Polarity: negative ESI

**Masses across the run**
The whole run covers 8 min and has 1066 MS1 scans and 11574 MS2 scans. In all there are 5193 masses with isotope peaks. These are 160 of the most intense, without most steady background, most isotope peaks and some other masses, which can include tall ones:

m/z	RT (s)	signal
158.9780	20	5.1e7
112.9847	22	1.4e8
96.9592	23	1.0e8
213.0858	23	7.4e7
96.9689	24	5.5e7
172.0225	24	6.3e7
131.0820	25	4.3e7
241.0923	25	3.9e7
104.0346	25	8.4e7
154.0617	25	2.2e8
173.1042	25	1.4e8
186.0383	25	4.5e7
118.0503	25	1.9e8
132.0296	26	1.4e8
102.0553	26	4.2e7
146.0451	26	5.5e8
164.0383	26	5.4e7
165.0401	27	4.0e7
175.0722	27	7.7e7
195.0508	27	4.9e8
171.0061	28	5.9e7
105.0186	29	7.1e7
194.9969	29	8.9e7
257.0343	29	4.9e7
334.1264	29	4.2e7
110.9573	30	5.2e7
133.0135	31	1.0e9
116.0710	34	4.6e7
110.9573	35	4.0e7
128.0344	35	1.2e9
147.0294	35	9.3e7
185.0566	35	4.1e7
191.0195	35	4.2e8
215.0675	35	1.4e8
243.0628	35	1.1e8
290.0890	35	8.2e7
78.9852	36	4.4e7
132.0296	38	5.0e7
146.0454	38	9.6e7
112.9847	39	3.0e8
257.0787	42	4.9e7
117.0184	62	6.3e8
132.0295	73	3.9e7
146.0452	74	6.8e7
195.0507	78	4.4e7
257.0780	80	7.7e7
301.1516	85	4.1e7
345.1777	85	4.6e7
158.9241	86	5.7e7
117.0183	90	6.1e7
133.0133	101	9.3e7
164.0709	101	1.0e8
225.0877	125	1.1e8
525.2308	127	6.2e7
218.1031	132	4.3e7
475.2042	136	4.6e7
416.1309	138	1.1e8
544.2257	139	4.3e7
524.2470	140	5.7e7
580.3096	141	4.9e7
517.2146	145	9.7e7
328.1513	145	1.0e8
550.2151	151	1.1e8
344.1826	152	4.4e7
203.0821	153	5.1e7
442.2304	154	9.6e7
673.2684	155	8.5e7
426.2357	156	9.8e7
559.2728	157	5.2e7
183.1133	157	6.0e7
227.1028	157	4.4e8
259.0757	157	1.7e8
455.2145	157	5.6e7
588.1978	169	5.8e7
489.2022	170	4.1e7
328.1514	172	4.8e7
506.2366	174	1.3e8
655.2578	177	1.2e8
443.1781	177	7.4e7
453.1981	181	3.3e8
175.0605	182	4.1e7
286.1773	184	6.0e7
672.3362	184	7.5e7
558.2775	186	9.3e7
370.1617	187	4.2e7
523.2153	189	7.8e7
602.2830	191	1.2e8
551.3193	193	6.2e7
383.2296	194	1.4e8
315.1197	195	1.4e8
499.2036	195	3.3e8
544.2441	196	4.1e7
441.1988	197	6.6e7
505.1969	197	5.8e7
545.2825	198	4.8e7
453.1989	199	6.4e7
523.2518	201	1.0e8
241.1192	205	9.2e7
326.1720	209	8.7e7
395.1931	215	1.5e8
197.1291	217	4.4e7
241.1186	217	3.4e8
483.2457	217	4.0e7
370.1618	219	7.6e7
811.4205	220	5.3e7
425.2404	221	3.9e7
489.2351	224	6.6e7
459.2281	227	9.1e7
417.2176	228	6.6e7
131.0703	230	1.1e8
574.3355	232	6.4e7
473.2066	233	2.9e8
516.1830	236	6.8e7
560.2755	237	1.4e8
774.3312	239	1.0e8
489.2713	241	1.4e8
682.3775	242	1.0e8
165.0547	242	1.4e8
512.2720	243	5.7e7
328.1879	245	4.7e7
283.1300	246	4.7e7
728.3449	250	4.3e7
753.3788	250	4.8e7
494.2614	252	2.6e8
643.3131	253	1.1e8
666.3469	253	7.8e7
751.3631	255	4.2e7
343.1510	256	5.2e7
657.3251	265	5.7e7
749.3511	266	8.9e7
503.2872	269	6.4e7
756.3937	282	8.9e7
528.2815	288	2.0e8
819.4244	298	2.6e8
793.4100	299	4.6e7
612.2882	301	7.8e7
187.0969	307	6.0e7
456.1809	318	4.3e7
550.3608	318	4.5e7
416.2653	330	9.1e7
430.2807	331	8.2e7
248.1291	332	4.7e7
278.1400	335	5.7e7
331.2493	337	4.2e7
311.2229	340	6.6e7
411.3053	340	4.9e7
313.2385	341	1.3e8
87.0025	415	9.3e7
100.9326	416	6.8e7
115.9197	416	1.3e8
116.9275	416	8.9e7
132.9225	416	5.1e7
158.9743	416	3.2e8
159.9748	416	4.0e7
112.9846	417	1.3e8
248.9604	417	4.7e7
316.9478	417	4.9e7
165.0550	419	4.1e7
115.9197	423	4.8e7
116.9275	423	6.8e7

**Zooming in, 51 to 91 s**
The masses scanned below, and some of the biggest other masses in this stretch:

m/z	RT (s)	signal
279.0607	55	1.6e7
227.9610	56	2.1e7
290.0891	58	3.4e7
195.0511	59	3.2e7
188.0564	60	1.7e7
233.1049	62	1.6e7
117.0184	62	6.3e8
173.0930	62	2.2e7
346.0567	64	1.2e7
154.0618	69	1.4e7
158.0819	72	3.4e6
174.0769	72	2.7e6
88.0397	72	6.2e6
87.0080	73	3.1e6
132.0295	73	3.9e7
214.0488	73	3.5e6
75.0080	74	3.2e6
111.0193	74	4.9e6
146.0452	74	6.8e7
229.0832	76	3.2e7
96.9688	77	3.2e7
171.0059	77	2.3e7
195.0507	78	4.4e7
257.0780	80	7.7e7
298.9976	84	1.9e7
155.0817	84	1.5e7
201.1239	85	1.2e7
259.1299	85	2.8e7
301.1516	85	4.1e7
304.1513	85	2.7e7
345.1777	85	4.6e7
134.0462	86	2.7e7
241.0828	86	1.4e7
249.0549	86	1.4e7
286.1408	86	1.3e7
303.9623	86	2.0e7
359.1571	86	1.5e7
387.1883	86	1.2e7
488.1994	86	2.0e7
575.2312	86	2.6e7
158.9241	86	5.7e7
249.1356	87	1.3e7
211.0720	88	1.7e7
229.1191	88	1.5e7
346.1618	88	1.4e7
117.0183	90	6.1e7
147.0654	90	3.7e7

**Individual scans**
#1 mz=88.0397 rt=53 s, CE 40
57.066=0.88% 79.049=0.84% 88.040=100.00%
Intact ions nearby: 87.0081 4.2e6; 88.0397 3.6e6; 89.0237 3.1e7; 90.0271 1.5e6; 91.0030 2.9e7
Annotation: Tentative composition C3H6NO2-. Possibly formed in the source.

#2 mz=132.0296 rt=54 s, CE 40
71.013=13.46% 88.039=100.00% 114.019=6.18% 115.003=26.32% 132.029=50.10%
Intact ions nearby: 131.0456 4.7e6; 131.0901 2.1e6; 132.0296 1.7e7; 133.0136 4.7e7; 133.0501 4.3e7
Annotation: [M-H]- of C4H7NO4; best candidate, uncertain: Aspartic acid, NC(CC(=O)O)C(=O)O. (p = 0.55).
Fragment ions: 71.013 = C3H3O2- (CH3NO2 lost); 88.039 = C3H6NO2- (CO2 lost); 114.019 = C4H4NO3- (H2O lost); 115.003 = C4H3O4- (NH3 lost); 132.029 = C4H6NO4- precursor
Structure candidates for C4H7NO4 [M-H]-, most likely first: Aspartic acid, NC(CC(=O)O)C(=O)O, p=0.55; none of these, p=0.45

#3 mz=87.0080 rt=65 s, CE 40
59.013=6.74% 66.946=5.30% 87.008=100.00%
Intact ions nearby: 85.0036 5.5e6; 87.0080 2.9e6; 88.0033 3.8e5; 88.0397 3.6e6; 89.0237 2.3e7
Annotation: The ion is C3H3O3-. Possibly formed in the source. (p = 0.95).
Fragment ions: 59.013 = C2H3O2- (CO lost); 87.008 = C3H3O3- precursor

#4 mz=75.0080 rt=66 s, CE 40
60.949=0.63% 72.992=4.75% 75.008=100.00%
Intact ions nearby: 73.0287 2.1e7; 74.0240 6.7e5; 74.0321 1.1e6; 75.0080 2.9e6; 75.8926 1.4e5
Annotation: The ion is C2H3O3-. Possibly formed in the source.

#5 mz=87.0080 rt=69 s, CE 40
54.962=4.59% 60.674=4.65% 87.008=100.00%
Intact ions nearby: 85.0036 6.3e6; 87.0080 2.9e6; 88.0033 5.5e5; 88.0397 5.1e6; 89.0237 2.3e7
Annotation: The ion is C3H3O3-. Another ion of the same compound would help confirm this.

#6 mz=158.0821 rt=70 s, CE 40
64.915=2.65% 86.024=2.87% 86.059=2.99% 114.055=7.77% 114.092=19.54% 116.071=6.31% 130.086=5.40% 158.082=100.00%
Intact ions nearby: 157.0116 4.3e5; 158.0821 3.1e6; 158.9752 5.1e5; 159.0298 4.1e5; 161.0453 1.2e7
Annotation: The ion is C7H12NO3-. (p = 1.00).
Fragment ions: 86.024 = C3H4NO2- (C4H8O lost); 86.059 = C4H8NO- (C3H4O2 lost); 114.055 = C5H8NO2- (C2H4O lost); 114.092 = C6H12NO- (CO2 lost); 116.071 = C5H10NO2- (C2H2O lost); 130.086 = C6H12NO2- (CO lost); 158.082 = C7H12NO3- precursor

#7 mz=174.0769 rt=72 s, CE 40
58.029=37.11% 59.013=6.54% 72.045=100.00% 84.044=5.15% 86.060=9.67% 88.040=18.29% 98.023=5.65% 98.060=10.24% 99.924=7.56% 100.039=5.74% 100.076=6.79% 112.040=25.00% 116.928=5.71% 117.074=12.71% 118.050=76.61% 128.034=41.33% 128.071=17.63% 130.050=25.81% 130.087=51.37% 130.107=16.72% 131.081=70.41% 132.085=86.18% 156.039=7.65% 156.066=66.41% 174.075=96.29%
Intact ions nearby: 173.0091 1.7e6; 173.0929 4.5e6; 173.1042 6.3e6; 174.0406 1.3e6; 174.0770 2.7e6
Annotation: The ion is C7H12NO4-. (p = 0.98).
Fragment ions: 58.029 = C2H4NO-; 59.013 = C2H3O2-; 72.045 = C3H6NO-; 84.044 = C4H6NO- (C3H6O3 lost); 86.060 = C4H8NO- (C3H4O3 lost); 88.040 = C3H6NO2- (C4H6O2 lost); 98.023 = C4H4NO2- (C3H8O2 lost); 98.060 = C5H8NO- (C2H4O3 lost); 100.039 = C4H6NO2- (C3H6O2 lost); 100.076 = C5H10NO- (C2H2O3 lost); 112.040 = C5H6NO2- (C2H6O2 lost); 118.050 = C4H8NO3- (C3H4O lost); 128.034 = C5H6NO3- (C2H6O lost); 128.071 = C6H10NO2- (CH2O2 lost); 130.050 = C5H8NO3- (C2H4O lost); 130.087 = C6H12NO2- (CO2 lost); 156.066 = C7H10NO3- (H2O lost); 174.075 = C7H12NO4- precursor

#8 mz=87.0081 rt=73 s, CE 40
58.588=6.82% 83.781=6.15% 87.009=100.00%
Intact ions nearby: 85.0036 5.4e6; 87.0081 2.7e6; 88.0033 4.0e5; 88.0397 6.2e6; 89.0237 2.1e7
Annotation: Tentative composition C3H3O3-. A better scan would help confirm this.

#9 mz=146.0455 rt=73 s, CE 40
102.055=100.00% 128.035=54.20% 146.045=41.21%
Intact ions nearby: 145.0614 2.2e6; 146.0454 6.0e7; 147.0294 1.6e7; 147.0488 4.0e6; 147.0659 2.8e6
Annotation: Best structure, with high confidence: glutamic acid, NC(CCC(=O)O)C(=O)O (C5H9NO4, [M-H]-). (p = 0.96).
Fragment ions: 102.055 = C4H8NO2- (CO2 lost); 128.035 = C5H6NO3- (H2O lost); 146.045 = C5H8NO4- precursor
Structure candidates for C5H9NO4 [M-H]-, most likely first: glutamic acid, NC(CCC(=O)O)C(=O)O, p=0.96; none of these, p=0.04

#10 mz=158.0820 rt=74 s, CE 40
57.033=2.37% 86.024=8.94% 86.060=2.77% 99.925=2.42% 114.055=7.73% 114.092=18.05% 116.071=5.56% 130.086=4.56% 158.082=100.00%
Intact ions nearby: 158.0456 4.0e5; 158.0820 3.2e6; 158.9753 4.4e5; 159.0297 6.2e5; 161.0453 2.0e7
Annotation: The ion is C7H12NO3-. (p = 1.00).
Fragment ions: 57.033 = C3H5O-; 86.024 = C3H4NO2- (C4H8O lost); 86.060 = C4H8NO- (C3H4O2 lost); 114.055 = C5H8NO2- (C2H4O lost); 114.092 = C6H12NO- (CO2 lost); 116.071 = C5H10NO2- (C2H2O lost); 130.086 = C6H12NO2- (CO lost); 158.082 = C7H12NO3- precursor

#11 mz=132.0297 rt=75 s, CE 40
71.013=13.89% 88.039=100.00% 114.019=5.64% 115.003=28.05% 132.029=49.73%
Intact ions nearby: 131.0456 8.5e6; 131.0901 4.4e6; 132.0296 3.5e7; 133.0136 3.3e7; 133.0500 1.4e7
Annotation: The ion is C4H6NO4-. (p = 0.92). Likely class: Carboxylic acids and derivatives.
Fragment ions: 71.013 = C3H3O2- (CH3NO2 lost); 88.039 = C3H6NO2- (CO2 lost); 114.019 = C4H4NO3- (H2O lost); 115.003 = C4H3O4- (NH3 lost); 132.029 = C4H6NO4- precursor

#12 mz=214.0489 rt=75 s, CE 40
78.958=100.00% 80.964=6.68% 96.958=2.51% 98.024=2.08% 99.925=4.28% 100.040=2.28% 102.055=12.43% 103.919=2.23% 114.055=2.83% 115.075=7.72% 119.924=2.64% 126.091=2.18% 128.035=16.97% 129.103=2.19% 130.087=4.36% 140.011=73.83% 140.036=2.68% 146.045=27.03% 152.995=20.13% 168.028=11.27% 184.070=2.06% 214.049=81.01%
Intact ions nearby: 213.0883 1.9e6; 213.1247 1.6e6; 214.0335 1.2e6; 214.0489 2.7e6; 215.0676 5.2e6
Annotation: Ranked ion formulas (unconfirmed): C5H13NO6P-, score 0.61. If right, neutral C5H14NO6P, [M-H]-. Assuming C5H13NO6P-: assigned product ions: 152.995 C3H6O5P-, 140.011 C2H7NO4P-, 128.035 C5H6NO3-, 102.055 C4H8NO2-, 78.958 O3P-.

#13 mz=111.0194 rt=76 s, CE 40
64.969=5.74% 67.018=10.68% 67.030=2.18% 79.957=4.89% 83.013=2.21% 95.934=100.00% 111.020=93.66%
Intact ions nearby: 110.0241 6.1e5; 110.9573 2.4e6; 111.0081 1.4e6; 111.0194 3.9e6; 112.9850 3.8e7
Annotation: Likely inorganic or metal-containing ion. (p = 0.80) The spectrum may be mixed.

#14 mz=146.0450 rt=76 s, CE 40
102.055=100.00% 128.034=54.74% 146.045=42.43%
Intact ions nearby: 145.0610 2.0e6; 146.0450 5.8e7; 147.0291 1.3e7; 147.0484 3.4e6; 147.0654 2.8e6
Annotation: Best structure, with high confidence: glutamic acid, NC(CCC(=O)O)C(=O)O (C5H9NO4, [M-H]-). (p = 0.96).
Fragment ions: 102.055 = C4H8NO2- (CO2 lost); 128.034 = C5H6NO3- (H2O lost); 146.045 = C5H8NO4- precursor
Structure candidates for C5H9NO4 [M-H]-, most likely first: glutamic acid, NC(CCC(=O)O)C(=O)O, p=0.96; none of these, p=0.04

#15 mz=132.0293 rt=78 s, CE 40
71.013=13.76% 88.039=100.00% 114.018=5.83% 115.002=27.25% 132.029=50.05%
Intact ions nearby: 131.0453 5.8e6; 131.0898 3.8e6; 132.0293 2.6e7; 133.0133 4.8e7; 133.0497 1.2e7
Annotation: [M-H]- of C4H7NO4; best candidate, uncertain: Aspartic acid, NC(CC(=O)O)C(=O)O. (p = 0.55).
Fragment ions: 71.013 = C3H3O2- (CH3NO2 lost); 88.039 = C3H6NO2- (CO2 lost); 114.018 = C4H4NO3- (H2O lost); 115.002 = C4H3O4- (NH3 lost); 132.029 = C4H6NO4- precursor
Structure candidates for C4H7NO4 [M-H]-, most likely first: Aspartic acid, NC(CC(=O)O)C(=O)O, p=0.55; none of these, p=0.45

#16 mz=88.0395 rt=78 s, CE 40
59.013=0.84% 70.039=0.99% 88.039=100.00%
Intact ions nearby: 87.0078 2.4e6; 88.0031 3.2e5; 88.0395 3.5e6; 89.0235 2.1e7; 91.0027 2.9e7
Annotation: Tentative composition C3H6NO2-. Possibly formed in the source.

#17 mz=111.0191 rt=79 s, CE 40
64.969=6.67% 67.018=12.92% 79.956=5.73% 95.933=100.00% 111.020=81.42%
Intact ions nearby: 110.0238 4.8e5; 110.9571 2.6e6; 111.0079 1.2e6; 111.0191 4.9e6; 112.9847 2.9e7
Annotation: Likely inorganic or metal-containing ion. (p = 0.80)

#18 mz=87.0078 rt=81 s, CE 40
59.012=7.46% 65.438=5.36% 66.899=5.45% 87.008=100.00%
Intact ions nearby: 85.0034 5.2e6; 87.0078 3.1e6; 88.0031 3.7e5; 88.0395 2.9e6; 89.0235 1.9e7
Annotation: Tentative composition C3H3O3-. Possibly formed in the source.

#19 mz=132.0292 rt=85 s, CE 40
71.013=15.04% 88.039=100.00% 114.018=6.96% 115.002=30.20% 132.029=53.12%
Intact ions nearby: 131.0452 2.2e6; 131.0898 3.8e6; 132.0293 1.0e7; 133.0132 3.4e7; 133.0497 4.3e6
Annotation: The ion is C4H6NO4-. (p = 0.92). Likely class: Carboxylic acids and derivatives.
Fragment ions: 71.013 = C3H3O2- (CH3NO2 lost); 88.039 = C3H6NO2- (CO2 lost); 114.018 = C4H4NO3- (H2O lost); 115.002 = C4H3O4- (NH3 lost); 132.029 = C4H6NO4- precursor

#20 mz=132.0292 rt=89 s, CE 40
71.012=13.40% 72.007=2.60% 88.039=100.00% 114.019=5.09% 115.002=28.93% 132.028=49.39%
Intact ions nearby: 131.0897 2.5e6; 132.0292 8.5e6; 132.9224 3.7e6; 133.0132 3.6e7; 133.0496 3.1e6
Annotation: The ion is C4H6NO4-. (p = 0.92).
Fragment ions: 71.012 = C3H3O2- (CH3NO2 lost); 88.039 = C3H6NO2- (CO2 lost); 114.019 = C4H4NO3- (H2O lost); 115.002 = C4H3O4- (NH3 lost); 132.028 = C4H6NO4- precursor

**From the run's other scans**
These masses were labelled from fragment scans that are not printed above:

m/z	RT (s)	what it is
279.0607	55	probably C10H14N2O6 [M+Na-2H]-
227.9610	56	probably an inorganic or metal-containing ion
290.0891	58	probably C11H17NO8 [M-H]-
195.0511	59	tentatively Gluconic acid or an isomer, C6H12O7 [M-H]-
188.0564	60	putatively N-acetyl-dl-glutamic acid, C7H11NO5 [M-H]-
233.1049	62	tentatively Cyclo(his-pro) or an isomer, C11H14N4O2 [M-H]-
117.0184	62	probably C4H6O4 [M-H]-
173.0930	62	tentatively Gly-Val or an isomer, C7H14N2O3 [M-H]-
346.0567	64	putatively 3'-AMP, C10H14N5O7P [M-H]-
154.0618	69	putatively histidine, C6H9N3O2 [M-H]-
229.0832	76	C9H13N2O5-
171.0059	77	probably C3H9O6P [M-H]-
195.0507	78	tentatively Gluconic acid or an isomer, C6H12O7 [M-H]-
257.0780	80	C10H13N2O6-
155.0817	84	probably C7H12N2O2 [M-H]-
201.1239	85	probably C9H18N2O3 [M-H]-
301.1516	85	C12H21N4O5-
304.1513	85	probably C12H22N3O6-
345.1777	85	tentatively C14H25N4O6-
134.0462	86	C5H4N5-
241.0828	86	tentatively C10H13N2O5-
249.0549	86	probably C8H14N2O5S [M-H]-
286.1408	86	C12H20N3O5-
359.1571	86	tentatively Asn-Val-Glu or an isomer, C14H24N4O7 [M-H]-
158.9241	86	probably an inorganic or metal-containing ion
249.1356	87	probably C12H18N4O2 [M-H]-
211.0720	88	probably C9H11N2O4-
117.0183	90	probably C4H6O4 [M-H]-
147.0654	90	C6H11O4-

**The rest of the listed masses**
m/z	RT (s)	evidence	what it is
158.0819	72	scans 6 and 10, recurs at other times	C7H12NO3- (perhaps background, or a peak's tail)
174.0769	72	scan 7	C7H12NO4-
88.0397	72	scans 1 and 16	tentatively C3H6NO2-
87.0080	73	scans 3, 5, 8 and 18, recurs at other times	probably C3H3O3- (perhaps background, or a peak's tail)
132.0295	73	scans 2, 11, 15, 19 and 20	tentatively Aspartic acid, C4H7NO4 [M-H]-
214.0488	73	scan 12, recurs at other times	unknown (perhaps background, or a peak's tail)
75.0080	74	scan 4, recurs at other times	probably C2H3O3- (perhaps background, or a peak's tail)
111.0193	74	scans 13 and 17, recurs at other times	probably an inorganic or metal-containing ion (perhaps background, or a peak's tail)
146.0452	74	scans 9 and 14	glutamic acid, C5H9NO4 [M-H]-
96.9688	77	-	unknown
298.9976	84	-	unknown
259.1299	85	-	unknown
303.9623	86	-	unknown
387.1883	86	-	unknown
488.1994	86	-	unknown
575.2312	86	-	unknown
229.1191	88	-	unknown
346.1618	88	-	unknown